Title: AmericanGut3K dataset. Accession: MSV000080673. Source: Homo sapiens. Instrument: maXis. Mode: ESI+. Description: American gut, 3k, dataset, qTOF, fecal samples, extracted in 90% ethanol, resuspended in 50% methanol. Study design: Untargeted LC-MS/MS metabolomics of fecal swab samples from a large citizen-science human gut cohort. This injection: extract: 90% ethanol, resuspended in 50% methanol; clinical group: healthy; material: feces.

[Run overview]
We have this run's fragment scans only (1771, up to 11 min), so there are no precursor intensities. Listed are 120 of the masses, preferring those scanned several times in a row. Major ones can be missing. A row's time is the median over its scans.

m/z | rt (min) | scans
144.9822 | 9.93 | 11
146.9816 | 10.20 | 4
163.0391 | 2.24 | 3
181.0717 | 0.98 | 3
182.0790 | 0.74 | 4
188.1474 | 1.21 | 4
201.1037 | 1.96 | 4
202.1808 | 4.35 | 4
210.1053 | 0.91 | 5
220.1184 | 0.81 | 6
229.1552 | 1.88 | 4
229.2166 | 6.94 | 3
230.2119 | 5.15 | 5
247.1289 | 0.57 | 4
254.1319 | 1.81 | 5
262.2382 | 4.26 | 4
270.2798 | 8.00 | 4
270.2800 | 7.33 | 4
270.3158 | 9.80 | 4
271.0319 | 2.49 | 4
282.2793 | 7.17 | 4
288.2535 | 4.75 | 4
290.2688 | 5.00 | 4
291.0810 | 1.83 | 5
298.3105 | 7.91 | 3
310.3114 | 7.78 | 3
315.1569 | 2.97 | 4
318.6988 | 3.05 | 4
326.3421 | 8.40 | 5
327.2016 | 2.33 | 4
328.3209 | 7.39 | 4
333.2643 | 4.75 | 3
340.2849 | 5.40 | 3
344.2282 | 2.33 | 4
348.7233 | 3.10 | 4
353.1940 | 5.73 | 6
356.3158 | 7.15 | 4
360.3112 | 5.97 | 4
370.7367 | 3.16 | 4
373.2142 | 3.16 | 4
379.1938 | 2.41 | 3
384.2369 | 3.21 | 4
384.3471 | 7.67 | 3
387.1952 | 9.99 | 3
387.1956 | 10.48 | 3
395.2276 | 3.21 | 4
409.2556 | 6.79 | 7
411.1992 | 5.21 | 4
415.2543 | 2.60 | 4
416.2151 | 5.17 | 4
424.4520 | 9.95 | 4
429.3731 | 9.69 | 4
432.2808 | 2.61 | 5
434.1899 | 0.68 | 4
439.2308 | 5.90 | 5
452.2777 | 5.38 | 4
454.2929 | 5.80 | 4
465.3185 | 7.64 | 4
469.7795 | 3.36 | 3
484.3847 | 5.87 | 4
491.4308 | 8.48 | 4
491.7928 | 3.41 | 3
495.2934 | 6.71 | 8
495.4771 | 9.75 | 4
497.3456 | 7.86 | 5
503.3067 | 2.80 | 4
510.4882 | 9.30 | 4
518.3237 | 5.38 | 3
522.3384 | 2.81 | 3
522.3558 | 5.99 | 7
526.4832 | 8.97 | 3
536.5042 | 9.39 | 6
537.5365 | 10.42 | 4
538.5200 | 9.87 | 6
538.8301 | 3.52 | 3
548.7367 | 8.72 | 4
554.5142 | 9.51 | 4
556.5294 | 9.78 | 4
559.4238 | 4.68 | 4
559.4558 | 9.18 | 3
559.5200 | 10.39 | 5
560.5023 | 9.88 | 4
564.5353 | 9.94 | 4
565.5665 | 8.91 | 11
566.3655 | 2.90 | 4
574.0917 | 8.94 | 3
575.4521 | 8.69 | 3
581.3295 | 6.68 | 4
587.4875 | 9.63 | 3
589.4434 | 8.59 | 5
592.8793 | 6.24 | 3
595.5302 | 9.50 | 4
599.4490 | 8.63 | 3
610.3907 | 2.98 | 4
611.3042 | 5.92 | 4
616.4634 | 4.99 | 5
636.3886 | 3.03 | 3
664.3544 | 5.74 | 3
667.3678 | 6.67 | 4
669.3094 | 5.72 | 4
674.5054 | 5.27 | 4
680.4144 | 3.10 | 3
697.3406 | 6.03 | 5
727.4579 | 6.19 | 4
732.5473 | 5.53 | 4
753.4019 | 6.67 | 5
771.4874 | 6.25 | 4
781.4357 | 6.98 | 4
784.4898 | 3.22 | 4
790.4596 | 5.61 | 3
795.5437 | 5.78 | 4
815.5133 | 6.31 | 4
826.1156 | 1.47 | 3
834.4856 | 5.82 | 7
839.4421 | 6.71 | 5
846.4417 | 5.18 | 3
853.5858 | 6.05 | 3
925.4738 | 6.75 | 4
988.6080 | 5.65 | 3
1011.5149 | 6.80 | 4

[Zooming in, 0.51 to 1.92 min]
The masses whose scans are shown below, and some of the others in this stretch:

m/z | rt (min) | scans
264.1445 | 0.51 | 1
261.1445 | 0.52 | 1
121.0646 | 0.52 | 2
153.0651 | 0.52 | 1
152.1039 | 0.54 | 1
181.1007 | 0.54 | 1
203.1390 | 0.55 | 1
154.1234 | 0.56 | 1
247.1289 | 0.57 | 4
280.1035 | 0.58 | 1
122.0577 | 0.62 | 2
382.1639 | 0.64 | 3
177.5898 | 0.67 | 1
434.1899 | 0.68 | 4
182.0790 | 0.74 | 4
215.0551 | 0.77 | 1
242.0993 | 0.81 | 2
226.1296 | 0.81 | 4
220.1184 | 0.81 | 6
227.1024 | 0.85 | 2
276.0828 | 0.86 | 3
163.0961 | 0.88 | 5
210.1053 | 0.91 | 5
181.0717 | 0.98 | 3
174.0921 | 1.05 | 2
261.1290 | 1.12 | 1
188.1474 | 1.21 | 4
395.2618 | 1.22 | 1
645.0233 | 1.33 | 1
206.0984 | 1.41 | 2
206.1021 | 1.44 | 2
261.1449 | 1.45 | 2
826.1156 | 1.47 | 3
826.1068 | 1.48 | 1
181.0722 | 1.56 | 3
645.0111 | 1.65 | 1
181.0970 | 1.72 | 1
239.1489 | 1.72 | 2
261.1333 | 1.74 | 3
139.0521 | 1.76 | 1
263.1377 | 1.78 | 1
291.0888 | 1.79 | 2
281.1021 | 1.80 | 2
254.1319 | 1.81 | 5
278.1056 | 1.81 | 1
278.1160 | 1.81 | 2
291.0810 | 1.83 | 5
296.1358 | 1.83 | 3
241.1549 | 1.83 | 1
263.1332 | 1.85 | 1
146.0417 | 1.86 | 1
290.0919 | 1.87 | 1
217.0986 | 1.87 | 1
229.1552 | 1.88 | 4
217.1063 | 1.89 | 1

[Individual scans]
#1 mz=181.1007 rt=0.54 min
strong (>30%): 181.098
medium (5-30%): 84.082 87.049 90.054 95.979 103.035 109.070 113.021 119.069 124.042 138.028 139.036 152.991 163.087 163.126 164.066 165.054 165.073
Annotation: Formula: undetermined. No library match.

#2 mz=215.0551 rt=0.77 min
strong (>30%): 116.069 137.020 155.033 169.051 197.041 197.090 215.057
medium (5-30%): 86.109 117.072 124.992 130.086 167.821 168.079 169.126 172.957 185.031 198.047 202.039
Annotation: Tentative composition C9H11O6+. The call may need more than this one scan. Much of the strong signal is not assigned to this ion.

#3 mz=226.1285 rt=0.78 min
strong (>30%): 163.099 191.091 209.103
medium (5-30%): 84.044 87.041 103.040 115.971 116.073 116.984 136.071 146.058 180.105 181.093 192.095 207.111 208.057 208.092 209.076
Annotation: Tentative composition C8H20NO6+. (p = 0.82).
Annotated peaks: 84.044 C4H6NO+; 103.040 C4H7O3+; 209.103 C8H17O6+

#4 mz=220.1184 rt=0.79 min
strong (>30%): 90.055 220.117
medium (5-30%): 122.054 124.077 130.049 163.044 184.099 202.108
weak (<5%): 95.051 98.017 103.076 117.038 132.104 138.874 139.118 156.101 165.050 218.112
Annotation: Tentatively pantothenic acid, CC(C)(CO)C(O)C(=O)NCCC(=O)O (C9H17NO5, [M+H]+). (p = 0.58).
Structure candidates for C9H17NO5 [M+H]+, most likely first: 0.58 pantothenic acid, CC(C)(CO)C(O)C(=O)NCCC(=O)O; 0.03 COC(=O)CNC(=O)C(O)C(C)(C)CO; 0.39 not listed
Annotated peaks: 90.055 C3H8NO2+; 103.076 C5H11O2+; 130.049 C5H8NO3+; 202.108 C9H16NO4+; 220.117 C9H18NO5+ (precursor)

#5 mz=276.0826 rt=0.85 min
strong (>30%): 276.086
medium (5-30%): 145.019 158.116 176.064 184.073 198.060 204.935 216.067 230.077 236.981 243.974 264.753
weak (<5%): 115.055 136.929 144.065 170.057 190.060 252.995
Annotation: Precursor loses CH2O2 to 230.077. Fragments with one fitting formula: 115.055 C9H7+. Formula: undetermined. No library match.

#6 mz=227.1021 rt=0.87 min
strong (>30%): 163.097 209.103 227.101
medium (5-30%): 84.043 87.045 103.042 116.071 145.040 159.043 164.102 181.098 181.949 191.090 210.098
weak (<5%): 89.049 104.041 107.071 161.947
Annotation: Tentative composition C10H15N2O4+. A better scan would help confirm this. Much of the strong signal is not assigned to this ion.

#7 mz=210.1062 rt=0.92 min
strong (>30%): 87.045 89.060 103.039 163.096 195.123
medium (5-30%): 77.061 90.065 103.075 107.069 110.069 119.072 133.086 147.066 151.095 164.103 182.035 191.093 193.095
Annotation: Formula: undetermined. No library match.

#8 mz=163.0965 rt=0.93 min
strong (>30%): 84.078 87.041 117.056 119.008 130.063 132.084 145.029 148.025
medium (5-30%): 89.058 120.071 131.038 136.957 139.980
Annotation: Tentative composition C7H15O4+. Possibly formed in the source.

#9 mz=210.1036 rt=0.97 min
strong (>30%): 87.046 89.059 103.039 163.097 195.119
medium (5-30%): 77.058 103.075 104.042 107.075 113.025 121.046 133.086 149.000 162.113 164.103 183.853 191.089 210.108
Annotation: Formula: undetermined. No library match.

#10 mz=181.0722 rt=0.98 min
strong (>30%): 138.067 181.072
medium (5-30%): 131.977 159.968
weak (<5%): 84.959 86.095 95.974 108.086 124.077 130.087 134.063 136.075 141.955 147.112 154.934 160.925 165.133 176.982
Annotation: C7H9N4O2+; most likely C7H8N4O2 as [M+H]+. No structure assigned.

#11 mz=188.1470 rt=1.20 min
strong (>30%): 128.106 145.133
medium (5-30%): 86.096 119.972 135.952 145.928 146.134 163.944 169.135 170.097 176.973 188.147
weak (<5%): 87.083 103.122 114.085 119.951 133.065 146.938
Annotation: Fragments with one fitting formula: 86.096 C5H12N+. Often a marker: 86.096 (leucine or isoleucine immonium); isomers are possible. Formula: undetermined. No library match.

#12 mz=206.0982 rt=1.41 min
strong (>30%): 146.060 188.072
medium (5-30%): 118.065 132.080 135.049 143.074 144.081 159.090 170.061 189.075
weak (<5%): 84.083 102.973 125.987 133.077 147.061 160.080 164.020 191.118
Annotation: Fragments with one fitting formula: 118.065 C8H8N+. Formula: undetermined. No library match.

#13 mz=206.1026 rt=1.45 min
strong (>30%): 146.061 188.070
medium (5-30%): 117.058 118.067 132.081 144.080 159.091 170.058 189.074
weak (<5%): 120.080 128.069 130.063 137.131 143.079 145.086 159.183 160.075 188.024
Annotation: Formula: undetermined. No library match.

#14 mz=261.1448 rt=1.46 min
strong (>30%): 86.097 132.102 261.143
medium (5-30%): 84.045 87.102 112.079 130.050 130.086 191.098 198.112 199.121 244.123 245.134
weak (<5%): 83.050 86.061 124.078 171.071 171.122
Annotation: Precursor loses C5H7NO3 to 132.102. Fragments with one fitting formula: 130.050 C5H8NO3+, 84.045 C4H6NO+. Often a marker: 84.045 (glutamate or glutamine fragment); isomers are possible. Formula: undetermined. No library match.

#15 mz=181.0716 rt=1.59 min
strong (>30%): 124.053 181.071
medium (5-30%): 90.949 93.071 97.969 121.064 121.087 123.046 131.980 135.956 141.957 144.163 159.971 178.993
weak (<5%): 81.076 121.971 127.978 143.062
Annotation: Composition C7H9N4O2+; not identified further. A better scan would help confirm this.

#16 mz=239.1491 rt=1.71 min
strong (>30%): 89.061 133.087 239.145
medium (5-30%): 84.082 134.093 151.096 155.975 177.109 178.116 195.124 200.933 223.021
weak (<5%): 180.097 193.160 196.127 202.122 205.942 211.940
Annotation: Ranked ion formulas (unconfirmed): C10H23O6+ 0.58. Top candidate: [M+H]+ of C10H22O6. If C10H23O6+: peaks explained: 151.096 C6H15O4+, 89.061 C4H9O2+. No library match.

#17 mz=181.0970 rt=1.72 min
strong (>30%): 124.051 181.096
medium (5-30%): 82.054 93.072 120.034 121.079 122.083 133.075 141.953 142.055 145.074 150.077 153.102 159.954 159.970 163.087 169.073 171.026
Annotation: Precursor loses H2O to 163.087, CO to 153.102. Fragments with one fitting formula: 153.102 C8H13N2O+, 150.077 C6H8N5+, 124.051 C5H6N3O+. Formula: undetermined. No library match.

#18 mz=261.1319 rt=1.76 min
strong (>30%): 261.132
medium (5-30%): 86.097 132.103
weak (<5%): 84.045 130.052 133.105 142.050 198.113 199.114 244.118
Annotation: Fragments with one fitting formula: 132.103 C6H14NO2+, 86.097 C5H12N+, 84.045 C4H6NO+. Often a marker: 86.097 (leucine or isoleucine immonium), 84.045 (glutamate or glutamine fragment); isomers are possible. Formula: undetermined. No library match.

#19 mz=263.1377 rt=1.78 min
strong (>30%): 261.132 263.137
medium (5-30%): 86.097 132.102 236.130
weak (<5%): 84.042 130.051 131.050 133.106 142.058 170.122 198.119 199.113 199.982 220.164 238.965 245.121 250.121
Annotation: Fragments with one fitting formula: 132.102 C6H14NO2+, 86.097 C5H12N+. Formula: undetermined. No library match.

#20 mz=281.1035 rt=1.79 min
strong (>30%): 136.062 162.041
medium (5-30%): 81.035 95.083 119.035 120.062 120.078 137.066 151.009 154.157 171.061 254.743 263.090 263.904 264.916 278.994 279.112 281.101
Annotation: Fragments with one fitting formula: 136.062 C5H6N5+. Often a marker: 136.062 (protonated adenine); isomers are possible. Formula: undetermined. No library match.

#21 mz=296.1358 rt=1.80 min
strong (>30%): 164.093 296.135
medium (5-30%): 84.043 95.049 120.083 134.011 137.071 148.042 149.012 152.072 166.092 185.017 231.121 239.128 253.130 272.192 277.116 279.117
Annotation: C12H18N5O4+; most likely C12H17N5O4 as [M+H]+. No structure assigned. A better scan would help confirm this. (p = 0.84).
Structure candidates for C12H17N5O4 [M+H]+, most likely first: 0.19 N6,N6-Dimethyladenosine, CN(C)c1ncnc2c1ncn2C1OC(CO)C(O)C1O; 0.03 CCn1cnc2c(ncn2C2OC(CO)C(O)C2O)c1=N; 0.03 CN1C=NC(C=N)c2ncn(C3OC(CO)C(O)C3O)c21; 0.75 not listed
Annotated peaks: 95.049 C6H7O+; 137.071 C7H9N2O+; 152.072 C8H10NO2+; 253.130 C11H17N4O3+; 296.135 C12H18N5O4+ (precursor)

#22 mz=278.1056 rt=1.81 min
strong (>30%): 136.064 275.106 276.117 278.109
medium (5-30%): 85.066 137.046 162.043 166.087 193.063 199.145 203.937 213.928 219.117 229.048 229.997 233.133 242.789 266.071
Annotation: Fragments with one fitting formula: 137.046 C5H5N4O+. Formula: undetermined. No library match.

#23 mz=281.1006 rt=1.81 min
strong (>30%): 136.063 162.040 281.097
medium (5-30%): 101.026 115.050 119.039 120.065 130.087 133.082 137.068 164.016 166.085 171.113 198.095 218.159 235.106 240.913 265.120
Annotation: Fragments with one fitting formula: 171.113 C8H15N2O2+, 130.087 C6H12NO2+, 120.065 C4H10NO3+, 115.050 C4H7N2O2+. Formula: undetermined. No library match.

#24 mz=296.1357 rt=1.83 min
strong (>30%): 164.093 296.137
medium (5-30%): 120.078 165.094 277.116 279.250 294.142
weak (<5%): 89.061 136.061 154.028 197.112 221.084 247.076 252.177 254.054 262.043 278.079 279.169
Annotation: C12H18N5O4+; most likely C12H17N5O4 as [M+H]+. No structure assigned. (p = 0.91). Class: Purine nucleosides.
Structure candidates for C12H17N5O4 [M+H]+, most likely first: 0.22 N6,N6-Dimethyladenosine, CN(C)c1ncnc2c1ncn2C1OC(CO)C(O)C1O; 0.04 CCn1cnc2c(ncn2C2OC(CO)C(O)C2O)c1=N; 0.03 CN1C=NC(C=N)c2ncn(C3OC(CO)C(O)C3O)c21; 0.71 not listed
Annotated peaks: 89.061 C4H9O2+; 164.093 C7H10N5+; 296.137 C12H18N5O4+ (precursor)

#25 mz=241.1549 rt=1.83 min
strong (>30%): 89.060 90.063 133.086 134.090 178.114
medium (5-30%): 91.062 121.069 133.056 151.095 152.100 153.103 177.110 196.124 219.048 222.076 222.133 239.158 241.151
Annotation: Fragments with one fitting formula: 89.060 C4H9O2+. Often a marker: 89.060 (polyethylene glycol unit); isomers are possible. Formula: undetermined. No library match.

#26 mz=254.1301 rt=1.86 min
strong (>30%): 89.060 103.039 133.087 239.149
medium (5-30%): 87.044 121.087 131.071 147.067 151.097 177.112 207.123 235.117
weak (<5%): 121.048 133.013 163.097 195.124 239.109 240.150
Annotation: Formula: undetermined. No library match.

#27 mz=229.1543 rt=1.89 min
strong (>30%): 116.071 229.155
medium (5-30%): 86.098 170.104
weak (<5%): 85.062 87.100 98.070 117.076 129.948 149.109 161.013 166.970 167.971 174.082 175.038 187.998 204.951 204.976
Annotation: C11H21N2O3+; most likely C11H20N2O3 as [M+H]+. No structure assigned. (p = 0.82). Class: Carboxylic acids and derivatives.
Annotated peaks: 116.071 C5H10NO2+; 229.155 C11H21N2O3+ (precursor)

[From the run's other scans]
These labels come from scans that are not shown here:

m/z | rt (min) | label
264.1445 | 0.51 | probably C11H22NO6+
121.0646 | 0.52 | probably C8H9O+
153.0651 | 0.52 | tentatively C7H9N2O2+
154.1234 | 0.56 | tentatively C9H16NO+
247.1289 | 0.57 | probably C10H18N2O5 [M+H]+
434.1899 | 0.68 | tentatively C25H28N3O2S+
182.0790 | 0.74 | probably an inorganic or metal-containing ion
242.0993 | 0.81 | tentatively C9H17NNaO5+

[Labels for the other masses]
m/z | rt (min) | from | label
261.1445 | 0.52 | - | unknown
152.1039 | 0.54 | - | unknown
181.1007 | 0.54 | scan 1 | unknown
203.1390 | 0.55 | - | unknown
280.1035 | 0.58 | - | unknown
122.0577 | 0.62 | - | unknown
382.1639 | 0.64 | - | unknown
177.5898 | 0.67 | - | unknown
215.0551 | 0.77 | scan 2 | tentatively C9H11O6+ (the spectrum may be mixed)
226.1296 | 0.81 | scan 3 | tentatively C8H20NO6+
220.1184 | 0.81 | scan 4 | tentatively pantothenic acid, C9H17NO5 [M+H]+
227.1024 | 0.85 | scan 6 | tentatively C10H15N2O4+ (the spectrum may be mixed)
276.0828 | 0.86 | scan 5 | unknown
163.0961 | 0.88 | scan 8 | tentatively C7H15O4+
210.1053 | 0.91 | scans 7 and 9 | unknown
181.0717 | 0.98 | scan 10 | probably C7H8N4O2 [M+H]+
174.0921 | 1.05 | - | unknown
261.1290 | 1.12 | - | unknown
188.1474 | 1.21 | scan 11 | unknown
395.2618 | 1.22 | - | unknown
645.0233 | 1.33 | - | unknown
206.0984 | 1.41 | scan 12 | unknown
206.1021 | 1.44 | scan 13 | unknown
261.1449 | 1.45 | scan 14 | unknown
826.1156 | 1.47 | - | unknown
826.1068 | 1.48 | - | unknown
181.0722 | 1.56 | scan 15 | probably C7H9N4O2+
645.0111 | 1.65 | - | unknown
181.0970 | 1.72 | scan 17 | unknown
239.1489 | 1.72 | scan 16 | unknown
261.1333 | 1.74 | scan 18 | unknown
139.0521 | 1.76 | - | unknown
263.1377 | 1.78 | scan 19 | unknown
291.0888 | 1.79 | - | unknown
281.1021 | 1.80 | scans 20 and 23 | unknown
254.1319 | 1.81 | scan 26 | unknown
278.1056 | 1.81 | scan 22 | unknown
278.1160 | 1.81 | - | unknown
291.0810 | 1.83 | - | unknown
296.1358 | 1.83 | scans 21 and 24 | probably C12H17N5O4 [M+H]+
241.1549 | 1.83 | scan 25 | unknown
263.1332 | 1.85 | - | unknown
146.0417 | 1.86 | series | probably an ethoxylated polymer, in a series with steps of C2H4O
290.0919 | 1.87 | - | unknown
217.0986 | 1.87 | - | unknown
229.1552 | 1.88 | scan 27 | probably C11H20N2O3 [M+H]+
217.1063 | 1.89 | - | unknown